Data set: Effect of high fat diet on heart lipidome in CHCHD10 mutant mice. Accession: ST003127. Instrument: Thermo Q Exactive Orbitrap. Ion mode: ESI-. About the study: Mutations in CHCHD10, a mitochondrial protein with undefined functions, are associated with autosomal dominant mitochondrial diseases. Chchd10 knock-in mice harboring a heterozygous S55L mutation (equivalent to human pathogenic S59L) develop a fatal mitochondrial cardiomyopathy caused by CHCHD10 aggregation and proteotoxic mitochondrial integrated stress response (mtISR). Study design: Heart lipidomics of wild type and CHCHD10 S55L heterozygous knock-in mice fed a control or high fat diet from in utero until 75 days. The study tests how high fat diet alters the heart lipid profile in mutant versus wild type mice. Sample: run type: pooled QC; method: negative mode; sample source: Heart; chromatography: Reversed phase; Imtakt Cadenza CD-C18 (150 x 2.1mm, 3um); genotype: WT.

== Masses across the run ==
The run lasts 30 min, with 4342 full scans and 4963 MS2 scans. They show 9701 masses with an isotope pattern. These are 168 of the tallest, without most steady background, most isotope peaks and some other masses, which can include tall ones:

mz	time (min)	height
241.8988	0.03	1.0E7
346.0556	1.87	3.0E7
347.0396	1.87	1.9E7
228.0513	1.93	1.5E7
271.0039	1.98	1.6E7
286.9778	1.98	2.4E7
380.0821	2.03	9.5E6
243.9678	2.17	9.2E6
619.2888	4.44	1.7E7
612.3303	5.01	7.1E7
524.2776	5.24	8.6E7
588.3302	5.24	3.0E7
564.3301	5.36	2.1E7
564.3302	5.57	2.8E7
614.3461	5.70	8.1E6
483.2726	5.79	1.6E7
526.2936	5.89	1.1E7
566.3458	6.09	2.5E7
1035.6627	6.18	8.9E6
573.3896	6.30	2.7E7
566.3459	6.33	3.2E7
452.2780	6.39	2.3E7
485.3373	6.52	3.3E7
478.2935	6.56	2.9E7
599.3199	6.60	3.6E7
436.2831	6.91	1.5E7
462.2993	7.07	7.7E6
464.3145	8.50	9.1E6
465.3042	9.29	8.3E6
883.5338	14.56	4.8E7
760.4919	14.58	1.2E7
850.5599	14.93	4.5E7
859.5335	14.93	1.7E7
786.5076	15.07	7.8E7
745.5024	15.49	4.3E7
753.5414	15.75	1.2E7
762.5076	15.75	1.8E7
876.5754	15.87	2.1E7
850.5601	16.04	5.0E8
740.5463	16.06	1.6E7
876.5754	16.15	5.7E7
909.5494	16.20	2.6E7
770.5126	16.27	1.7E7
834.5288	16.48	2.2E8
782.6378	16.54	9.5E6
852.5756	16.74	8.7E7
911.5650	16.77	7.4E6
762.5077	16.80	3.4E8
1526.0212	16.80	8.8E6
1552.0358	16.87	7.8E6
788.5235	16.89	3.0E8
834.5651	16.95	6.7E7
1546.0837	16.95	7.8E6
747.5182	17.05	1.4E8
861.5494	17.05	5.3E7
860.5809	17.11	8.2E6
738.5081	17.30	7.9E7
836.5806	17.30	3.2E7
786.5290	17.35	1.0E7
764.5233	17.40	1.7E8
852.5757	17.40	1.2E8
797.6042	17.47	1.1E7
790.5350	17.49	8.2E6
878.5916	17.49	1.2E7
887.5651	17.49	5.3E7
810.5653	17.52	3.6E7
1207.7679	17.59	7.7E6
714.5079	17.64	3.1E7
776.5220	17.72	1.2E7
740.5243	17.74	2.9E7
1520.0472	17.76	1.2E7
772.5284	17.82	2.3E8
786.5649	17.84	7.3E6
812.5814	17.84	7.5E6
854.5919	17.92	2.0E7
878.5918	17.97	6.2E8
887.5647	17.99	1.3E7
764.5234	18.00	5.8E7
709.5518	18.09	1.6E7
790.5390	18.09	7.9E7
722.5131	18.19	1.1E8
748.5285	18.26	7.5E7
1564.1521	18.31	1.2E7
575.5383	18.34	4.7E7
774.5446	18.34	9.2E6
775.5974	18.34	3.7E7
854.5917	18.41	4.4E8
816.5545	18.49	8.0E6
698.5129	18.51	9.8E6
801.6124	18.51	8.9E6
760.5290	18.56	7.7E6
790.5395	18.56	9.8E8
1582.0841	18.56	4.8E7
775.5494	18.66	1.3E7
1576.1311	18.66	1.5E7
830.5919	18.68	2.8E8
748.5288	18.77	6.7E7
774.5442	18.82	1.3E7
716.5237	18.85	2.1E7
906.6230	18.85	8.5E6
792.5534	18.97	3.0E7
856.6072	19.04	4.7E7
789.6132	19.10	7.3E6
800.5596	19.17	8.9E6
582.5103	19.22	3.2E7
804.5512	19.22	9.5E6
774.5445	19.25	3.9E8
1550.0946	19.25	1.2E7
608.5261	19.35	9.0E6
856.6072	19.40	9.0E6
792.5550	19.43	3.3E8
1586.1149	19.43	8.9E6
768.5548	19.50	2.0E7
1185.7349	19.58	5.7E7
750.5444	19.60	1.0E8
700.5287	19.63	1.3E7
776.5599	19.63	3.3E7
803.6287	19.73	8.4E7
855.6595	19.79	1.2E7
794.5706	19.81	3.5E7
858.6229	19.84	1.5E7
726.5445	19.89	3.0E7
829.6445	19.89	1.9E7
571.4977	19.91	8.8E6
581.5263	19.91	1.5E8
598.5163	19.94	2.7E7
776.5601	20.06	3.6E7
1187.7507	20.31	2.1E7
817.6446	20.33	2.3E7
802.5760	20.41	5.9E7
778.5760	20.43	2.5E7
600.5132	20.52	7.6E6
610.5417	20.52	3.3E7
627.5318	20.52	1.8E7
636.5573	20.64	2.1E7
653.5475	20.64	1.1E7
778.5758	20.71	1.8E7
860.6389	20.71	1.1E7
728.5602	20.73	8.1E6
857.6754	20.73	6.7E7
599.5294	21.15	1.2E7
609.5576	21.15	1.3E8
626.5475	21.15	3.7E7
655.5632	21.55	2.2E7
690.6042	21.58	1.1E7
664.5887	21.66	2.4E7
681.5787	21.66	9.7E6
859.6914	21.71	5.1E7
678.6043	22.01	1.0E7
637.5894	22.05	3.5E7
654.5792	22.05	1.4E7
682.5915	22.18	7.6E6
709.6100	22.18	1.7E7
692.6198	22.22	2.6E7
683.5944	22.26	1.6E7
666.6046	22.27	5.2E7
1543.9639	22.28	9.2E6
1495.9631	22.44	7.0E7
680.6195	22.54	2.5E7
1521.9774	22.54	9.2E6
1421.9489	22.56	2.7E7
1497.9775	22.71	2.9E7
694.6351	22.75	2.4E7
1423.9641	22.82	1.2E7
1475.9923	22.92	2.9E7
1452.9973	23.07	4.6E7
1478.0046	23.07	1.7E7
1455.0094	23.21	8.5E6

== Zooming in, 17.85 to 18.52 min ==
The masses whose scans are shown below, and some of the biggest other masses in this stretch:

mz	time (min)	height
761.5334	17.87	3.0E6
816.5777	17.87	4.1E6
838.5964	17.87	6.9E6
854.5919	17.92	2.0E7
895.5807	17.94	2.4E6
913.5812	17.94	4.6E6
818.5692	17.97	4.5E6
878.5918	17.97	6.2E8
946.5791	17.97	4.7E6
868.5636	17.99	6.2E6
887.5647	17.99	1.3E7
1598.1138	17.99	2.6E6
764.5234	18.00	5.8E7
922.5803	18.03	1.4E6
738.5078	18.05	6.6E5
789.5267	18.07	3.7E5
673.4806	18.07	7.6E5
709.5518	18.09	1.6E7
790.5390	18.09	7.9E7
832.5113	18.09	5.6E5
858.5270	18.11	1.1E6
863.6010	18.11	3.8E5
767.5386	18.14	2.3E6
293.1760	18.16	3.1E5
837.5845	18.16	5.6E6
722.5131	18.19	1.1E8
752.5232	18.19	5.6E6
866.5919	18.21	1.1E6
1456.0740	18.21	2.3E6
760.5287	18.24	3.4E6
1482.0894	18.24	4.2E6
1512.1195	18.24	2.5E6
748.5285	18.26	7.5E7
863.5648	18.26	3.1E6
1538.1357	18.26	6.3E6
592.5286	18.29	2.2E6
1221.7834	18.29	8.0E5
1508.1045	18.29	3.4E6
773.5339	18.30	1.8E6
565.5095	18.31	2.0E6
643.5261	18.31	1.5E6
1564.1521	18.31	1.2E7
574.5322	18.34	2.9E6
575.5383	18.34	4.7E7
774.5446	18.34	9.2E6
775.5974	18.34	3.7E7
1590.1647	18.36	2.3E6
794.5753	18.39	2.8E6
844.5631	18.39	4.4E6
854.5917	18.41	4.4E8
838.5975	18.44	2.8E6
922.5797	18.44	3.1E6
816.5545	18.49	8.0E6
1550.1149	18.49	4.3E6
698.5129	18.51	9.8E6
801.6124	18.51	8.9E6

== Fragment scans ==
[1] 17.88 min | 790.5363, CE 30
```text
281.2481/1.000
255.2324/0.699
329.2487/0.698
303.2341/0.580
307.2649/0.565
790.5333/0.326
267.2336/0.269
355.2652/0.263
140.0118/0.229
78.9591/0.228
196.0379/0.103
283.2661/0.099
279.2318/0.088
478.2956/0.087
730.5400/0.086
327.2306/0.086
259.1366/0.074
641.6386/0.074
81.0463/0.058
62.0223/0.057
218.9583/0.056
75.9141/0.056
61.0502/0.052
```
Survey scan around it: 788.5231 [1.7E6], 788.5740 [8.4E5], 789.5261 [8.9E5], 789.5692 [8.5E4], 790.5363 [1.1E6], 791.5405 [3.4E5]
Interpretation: Level 3: PE 40:6 | C45H78NO8P | [M-H]-. Sum composition; the individual chains are not resolved.
Peak assignments:
  m/z 790.5333 C45H77NO8P- (precursor)
  m/z 355.2652 C24H35O2-
  m/z 329.2487 C22H33O2-
  m/z 327.2306 C15H36O5P-
  m/z 307.2649 C20H35O2-
  m/z 281.2481 C18H33O2-
  m/z 267.2336 C17H31O2-
  m/z 255.2324 C16H31O2-
  m/z 196.0379 C5H11NO5P-
  m/z 140.0118 C2H7NO4P-
  m/z 78.9591 O3P-

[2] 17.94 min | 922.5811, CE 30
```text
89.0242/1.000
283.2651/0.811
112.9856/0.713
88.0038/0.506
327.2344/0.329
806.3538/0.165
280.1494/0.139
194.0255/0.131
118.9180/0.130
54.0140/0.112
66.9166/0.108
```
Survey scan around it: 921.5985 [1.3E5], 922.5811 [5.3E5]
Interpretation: Ion formula C48H86NNaO12P-; adduct and structure open. Another ion of the same compound would help confirm this. Confidence 0.97.
Peak assignments:
  m/z 283.2651 C18H35O2-
  m/z 112.9856 C2H2NaO4-
  m/z 89.0242 C3H5O3-
  m/z 88.0038 C2H2NO3-

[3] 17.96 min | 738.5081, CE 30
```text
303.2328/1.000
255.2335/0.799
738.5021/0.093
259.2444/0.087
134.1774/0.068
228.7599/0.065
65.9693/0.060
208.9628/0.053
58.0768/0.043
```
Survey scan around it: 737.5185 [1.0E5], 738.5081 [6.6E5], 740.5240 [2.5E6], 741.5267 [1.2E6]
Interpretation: Ion C41H73NO8P-, likely [M-H]- of C41H74NO8P; structure open. Confidence 0.98.
Peak assignments:
  m/z 738.5021 C41H73NO8P- (precursor)
  m/z 303.2328 C20H31O2-
  m/z 255.2335 C16H31O2-

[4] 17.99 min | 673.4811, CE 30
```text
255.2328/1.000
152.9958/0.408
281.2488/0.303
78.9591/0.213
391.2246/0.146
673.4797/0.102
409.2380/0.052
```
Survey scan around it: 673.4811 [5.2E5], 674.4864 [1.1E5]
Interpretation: [M-H]- of PA 16:0_18:1, C37H71O8P (rule-based lipid annotation). Double-bond positions are not determined.
Peak assignments:
  m/z 673.4797 C37H70O8P- (precursor)
  m/z 391.2246 C19H36O6P-
  m/z 281.2488 C18H33O2-
  m/z 255.2328 C16H31O2-
  m/z 152.9958 C3H6O5P-
  m/z 78.9591 O3P-

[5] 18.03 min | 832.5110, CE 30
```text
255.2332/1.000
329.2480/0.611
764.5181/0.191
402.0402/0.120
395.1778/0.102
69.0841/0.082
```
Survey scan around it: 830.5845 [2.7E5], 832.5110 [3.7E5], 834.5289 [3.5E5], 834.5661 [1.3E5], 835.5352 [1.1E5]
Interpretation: Probably PE 38:5, C43H76NO8P, as [M-H+HCOONa]-. Another ion of the same compound would help confirm this. Confidence 0.82.
Peak assignments:
  m/z 329.2480 C22H33O2-
  m/z 255.2332 C16H31O2-

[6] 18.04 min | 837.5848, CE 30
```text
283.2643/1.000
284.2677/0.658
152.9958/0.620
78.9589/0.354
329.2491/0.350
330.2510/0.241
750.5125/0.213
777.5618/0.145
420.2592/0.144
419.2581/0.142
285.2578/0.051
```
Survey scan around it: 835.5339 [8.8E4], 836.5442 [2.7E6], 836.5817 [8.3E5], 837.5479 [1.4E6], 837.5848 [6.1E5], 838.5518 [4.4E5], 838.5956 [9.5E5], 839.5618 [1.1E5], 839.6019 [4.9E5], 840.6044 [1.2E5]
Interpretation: A weak lead: PE O-40:6, C45H80NO7P, [M+CH3COO]-. What was isolated is the M+1 isotope of that ion. Confidence 0.66. The spectrum may be mixed.

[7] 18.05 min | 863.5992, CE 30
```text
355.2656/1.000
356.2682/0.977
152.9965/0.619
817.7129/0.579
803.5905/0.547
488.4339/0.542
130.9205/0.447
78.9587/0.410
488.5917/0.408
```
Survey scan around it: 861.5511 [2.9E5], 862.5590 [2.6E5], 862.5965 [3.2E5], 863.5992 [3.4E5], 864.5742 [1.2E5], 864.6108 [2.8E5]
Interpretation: Ion formula C49H85NO9P-; adduct and structure open. What was isolated is the M+1 isotope of that ion.

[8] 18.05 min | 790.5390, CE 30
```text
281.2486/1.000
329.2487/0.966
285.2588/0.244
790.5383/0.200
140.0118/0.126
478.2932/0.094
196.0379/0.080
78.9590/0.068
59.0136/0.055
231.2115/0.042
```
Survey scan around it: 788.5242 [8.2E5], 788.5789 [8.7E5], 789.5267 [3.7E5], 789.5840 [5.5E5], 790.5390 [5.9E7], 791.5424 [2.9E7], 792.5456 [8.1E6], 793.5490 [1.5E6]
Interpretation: Fragments are those of a phosphatidylethanolamine. Mass fits PE 18:1_22:5, C45H78NO8P, as [M-H]-. Double-bond positions are not determined.
Peak assignments:
  m/z 790.5383 C45H77NO8P- (precursor)
  m/z 478.2932 C23H45NO7P-
  m/z 329.2487 C22H33O2-
  m/z 285.2588 C21H33-
  m/z 281.2486 C18H33O2-
  m/z 231.2115 C17H27-
  m/z 196.0379 C5H11NO5P-
  m/z 140.0118 C2H7NO4P-
  m/z 78.9590 O3P-
  m/z 59.0136 C2H3O2-

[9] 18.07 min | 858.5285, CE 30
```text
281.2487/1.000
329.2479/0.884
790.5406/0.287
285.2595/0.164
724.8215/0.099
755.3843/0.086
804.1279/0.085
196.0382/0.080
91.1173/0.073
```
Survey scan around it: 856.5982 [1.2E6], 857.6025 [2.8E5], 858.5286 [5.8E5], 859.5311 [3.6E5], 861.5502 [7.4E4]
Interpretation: Best ion formula, uncertain: C46H78NNaO10P-. Another ion of the same compound would help confirm this. Confidence 0.51.
Peak assignments:
  m/z 790.5406 C45H77NO8P- loss of CHNaO2
  m/z 329.2479 C22H33O2-
  m/z 285.2595 C21H33-
  m/z 281.2487 C18H33O2-

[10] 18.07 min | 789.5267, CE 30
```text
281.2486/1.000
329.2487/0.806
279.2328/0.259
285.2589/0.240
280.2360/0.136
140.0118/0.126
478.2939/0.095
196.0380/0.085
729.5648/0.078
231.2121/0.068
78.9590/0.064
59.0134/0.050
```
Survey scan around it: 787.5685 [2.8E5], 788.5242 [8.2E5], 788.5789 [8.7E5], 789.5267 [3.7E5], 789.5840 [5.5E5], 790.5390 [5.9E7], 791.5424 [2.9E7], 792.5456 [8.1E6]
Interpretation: Probably PE 40:7, C45H76NO8P, as [M-H]-. What was isolated is the M+1 isotope of that ion. Confidence 0.74. The spectrum may be mixed.

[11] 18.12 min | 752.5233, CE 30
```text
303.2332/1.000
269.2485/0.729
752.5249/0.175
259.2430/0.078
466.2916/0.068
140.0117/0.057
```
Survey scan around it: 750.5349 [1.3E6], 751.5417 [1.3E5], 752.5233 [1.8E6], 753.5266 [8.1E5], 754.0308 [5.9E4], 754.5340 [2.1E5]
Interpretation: Lipid: PE 17:0_20:4 (C42H76NO8P, [M-H]-). Double-bond positions are not determined.
Peak assignments:
  m/z 752.5249 C42H75NO8P- (precursor)
  m/z 303.2332 C20H31O2-
  m/z 269.2485 C17H33O2-
  m/z 259.2430 C19H31-
  m/z 140.0117 C2H7NO4P-

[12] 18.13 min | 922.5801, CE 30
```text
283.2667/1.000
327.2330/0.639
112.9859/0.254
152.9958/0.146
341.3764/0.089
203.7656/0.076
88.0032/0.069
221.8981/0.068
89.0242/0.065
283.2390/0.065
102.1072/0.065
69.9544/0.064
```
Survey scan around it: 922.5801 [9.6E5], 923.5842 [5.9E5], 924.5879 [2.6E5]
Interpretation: Ion formula C48H86NNaO12P-; adduct and structure open. Another ion of the same compound would help confirm this. Confidence 0.92.
Peak assignments:
  m/z 327.2330 C22H31O2-
  m/z 112.9859 C2H2NaO4-
  m/z 89.0242 C3H5O3-
  m/z 88.0032 C2H2NO3-

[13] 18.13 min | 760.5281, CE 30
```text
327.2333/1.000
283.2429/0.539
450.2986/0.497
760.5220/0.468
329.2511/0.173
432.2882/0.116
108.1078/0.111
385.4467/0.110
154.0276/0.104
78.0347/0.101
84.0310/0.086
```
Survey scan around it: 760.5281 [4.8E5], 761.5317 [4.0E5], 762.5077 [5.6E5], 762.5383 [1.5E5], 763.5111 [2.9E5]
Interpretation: Best ion formula, uncertain: C44H75NO7P-.
Peak assignments:
  m/z 760.5220 C44H75NO7P- (precursor)
  m/z 450.2986 C22H45NO6P-
  m/z 432.2882 C22H43NO5P-
  m/z 327.2333 C22H31O2-
  m/z 283.2429 C21H31-
  m/z 154.0276 C3H9NO4P-
  m/z 78.0347 C5H4N-

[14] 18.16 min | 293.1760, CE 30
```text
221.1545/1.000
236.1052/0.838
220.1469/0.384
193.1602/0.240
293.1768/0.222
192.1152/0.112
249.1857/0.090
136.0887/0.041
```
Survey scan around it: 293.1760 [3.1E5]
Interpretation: [M-H]- of C17H26O4; probably CC(C)(C)C1=CC(O)(CCC(=O)O)C=C(C(C)(C)C)C1=O or a near isomer. Confidence 0.83.
Peak assignments:
  m/z 293.1768 C17H25O4- (precursor)
  m/z 249.1857 C16H25O2- loss of CO2
  m/z 236.1052 C13H16O4-•
  m/z 221.1545 C14H21O2- loss of C3H4O2
  m/z 220.1469 C14H20O2-•
  m/z 193.1602 C13H21O-
  m/z 192.1152 C12H16O2-•
Possible structures for C17H26O4 [M-H]- (probability):
  CC(C)(C)C1=CC(O)(CCC(=O)O)C=C(C(C)(C)C)C1=O, p=0.44
  not listed, p=0.56

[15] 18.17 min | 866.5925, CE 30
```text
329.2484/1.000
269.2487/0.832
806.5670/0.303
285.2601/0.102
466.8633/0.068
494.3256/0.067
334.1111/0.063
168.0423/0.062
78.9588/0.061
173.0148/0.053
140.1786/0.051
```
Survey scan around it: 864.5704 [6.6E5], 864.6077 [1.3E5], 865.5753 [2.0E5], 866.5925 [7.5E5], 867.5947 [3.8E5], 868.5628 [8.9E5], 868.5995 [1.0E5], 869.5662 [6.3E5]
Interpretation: Level 3: PC 17:0_22:5 | C47H84NO8P | [M+HCOO]-. Double-bond positions are not determined.
Peak assignments:
  m/z 494.3256 C24H49NO7P-
  m/z 329.2484 C22H33O2-
  m/z 269.2487 C17H33O2-
  m/z 168.0423 C4H11NO4P-
  m/z 78.9588 O3P-

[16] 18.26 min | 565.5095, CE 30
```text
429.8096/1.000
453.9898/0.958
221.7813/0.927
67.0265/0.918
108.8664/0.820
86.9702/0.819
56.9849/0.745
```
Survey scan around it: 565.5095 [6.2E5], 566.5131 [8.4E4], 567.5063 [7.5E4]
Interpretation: Likely inorganic or metal-containing ion. Confidence 0.65.

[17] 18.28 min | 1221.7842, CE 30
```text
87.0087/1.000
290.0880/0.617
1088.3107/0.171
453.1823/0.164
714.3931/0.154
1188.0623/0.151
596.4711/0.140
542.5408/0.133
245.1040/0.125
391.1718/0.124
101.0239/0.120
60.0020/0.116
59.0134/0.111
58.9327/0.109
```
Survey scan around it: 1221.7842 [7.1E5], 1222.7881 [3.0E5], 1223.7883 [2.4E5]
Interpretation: [M-H]- of C62H114N2O21; a weak lead is GM3 d18:1/21:0, CCCCCCCCCCCCCC=CC(O)C(COC1OC(CO)C(OC2OC(CO)C(O)C(OC3(C(=O)O)CC(O)C(NC(C)=O)C(C(O)C(O)CO)O3)C2O)C(O)C1O)NC(=O)CCCCCCCCCCCCCCCCCCCC or something close to it. Confidence 0.52.
Peak assignments:
  m/z 714.3931 C32H60NO16-
  m/z 391.1718 C16H27N2O9-
  m/z 290.0880 C11H16NO8-
  m/z 101.0239 C4H5O3-
  m/z 87.0087 C3H3O3-
  m/z 59.0134 C2H3O2-
Possible structures for C62H114N2O21 [M-H]- (probability):
  GM3 d18:1/21:0, CCCCCCCCCCCCCC=CC(O)C(COC1OC(CO)C(OC2OC(CO)C(O)C(OC3(C(=O)O)CC(O)C(NC(C)=O)C(C(O)C(O)CO)O3)C2O)C(O)C1O)NC(=O)CCCCCCCCCCCCCCCCCCCC, p=0.29
  GM3 d20:1/19:0, CCCCCCCCCCCCCCCC=CC(O)C(COC1OC(CO)C(OC2OC(CO)C(O)C(OC3(C(=O)O)CC(O)C(NC(C)=O)C(C(O)C(O)CO)O3)C2O)C(O)C1O)NC(=O)CCCCCCCCCCCCCCCCCC, p=0.26
  not listed, p=0.45

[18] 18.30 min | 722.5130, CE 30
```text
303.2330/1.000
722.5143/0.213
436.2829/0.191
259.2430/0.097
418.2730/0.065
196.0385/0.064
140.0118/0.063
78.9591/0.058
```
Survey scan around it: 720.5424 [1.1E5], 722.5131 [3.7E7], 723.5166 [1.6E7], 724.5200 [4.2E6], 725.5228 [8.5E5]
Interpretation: Ion formula C41H73NO7P-; adduct and structure open. Confidence 1.00.
Peak assignments:
  m/z 722.5143 C41H73NO7P- (precursor)
  m/z 436.2829 C21H43NO6P-
  m/z 418.2730 C21H41NO5P-
  m/z 303.2330 C20H31O2-
  m/z 259.2430 C19H31-
  m/z 196.0385 C5H11NO5P-
  m/z 140.0118 C2H7NO4P-
  m/z 78.9591 O3P-

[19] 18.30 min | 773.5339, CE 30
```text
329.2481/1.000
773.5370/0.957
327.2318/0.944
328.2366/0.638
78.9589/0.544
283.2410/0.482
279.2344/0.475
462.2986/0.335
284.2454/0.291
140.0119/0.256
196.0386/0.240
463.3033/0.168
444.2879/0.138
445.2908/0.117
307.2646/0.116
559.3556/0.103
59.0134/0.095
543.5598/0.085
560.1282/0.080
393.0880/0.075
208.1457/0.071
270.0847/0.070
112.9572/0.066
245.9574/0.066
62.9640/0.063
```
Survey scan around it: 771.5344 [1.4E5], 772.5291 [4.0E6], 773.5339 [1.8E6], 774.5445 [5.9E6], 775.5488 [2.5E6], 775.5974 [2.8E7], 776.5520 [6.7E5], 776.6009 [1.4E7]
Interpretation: Ion formula C45H75NO7P-; adduct and structure open. What was isolated is the M+1 isotope of that ion.

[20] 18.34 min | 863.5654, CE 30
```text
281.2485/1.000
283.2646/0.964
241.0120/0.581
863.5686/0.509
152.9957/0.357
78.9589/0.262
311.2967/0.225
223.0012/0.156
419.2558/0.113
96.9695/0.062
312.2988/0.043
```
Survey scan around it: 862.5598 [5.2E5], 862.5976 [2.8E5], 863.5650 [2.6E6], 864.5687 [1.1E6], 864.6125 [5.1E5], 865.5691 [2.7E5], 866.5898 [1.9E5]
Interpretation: [M-H]- of PI 18:0_18:1, C45H85O13P (rule-based lipid annotation).
Peak assignments:
  m/z 863.5686 C45H84O13P- (precursor)
  m/z 419.2558 C21H40O6P-
  m/z 283.2646 C18H35O2-
  m/z 281.2485 C18H33O2-
  m/z 241.0120 C6H10O8P-
  m/z 223.0012 C6H8O7P-
  m/z 152.9957 C3H6O5P-
  m/z 96.9695 H2O4P-
  m/z 78.9589 O3P-

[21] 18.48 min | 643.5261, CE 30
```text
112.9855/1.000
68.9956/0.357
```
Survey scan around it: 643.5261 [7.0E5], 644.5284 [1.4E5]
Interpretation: Likely inorganic or metal-containing ion. Confidence 0.65.

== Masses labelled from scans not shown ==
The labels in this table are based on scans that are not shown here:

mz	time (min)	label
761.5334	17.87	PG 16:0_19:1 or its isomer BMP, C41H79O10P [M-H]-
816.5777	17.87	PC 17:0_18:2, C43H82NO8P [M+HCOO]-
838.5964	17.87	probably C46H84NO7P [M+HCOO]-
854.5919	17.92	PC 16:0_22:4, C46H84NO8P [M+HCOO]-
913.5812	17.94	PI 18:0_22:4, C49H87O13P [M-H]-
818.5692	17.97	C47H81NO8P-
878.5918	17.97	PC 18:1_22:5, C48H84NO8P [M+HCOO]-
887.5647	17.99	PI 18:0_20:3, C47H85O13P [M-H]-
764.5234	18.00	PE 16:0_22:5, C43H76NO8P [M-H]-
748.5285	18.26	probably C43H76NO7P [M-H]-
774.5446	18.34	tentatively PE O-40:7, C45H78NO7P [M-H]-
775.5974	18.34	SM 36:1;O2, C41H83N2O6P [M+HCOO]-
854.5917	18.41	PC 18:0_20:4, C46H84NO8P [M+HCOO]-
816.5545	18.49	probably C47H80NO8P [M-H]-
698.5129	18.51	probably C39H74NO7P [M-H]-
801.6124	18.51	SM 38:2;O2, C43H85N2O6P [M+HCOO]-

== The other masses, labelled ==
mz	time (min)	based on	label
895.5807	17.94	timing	probably [M+NO3]- of the molecule that gives 878.5918 (PC 18:1_22:5)
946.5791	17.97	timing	probably [M+HCOO+HCOONa]- of the molecule that gives 878.5918 (PC 18:1_22:5)
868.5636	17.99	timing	probably [M+Cl]- of the molecule that gives 878.5918 (PC 18:1_22:5)
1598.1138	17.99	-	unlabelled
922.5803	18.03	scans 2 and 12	probably C48H86NNaO12P-
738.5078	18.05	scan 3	probably C41H74NO8P [M-H]-
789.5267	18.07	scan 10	perhaps an isotope peak of C45H75NO8P-
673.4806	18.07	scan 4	PA 16:0_18:1, C37H71O8P [M-H]-
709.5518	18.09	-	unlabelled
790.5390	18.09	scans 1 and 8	PE 40:6, C45H78NO8P [M-H]-
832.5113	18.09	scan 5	likely PE 38:5, C43H76NO8P [M-H+HCOONa]-
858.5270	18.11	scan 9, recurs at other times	tentatively C46H78NNaO10P- (perhaps background, or a peak's tail)
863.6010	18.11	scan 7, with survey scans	probably an isotope peak of 862.5971
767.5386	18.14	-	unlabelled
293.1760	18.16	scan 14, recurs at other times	likely CC(C)(C)C1=CC(O)(CCC(=O)O)C=C(C(C)(C)C)C1=O or an isomer, C17H26O4 [M-H]-, usually a lab contaminant (perhaps background, or a peak's tail)
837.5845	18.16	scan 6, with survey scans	probably an isotope peak of 836.5809
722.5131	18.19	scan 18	C41H73NO7P-
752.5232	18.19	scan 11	PE 17:0_20:4, C42H76NO8P [M-H]-
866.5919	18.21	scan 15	PC 17:0_22:5, C47H84NO8P [M+HCOO]-
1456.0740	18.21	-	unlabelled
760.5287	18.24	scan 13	tentatively C44H75NO7P-
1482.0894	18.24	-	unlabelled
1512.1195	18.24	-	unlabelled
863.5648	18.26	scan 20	PI 18:0_18:1, C45H85O13P [M-H]-
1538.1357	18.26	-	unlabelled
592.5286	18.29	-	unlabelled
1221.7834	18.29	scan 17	tentatively GM3 d18:1/21:0 or an isomer, C62H114N2O21 [M-H]-
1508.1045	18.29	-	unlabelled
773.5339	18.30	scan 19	perhaps an isotope peak of C45H75NO7P-
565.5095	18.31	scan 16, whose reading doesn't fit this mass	unlabelled
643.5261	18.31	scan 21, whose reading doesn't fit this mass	unlabelled
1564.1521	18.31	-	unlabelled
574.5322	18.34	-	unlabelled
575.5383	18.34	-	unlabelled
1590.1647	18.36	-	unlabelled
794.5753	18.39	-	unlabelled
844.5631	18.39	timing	probably [M+Cl]- of the molecule that gives 854.5917 (PC 18:0_20:4)
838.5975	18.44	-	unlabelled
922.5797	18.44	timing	probably [M+HCOO+HCOONa]- of the molecule that gives 854.5917 (PC 18:0_20:4)
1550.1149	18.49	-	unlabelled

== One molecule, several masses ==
- At 17.97 min, 4 masses probably come from one molecule, PC 18:1_22:5 (C48H84NO8P): 878.5918 [M+HCOO]-, 868.5636 [M+Cl]-, 895.5807 [M+NO3]- and 946.5791 [M+HCOO+HCOONa]-.
- At 18.41 min, 3 masses probably come from one molecule, PC 18:0_20:4 (C46H84NO8P): 854.5917 [M+HCOO]-, 844.5631 [M+Cl]- and 922.5797 [M+HCOO+HCOONa]-.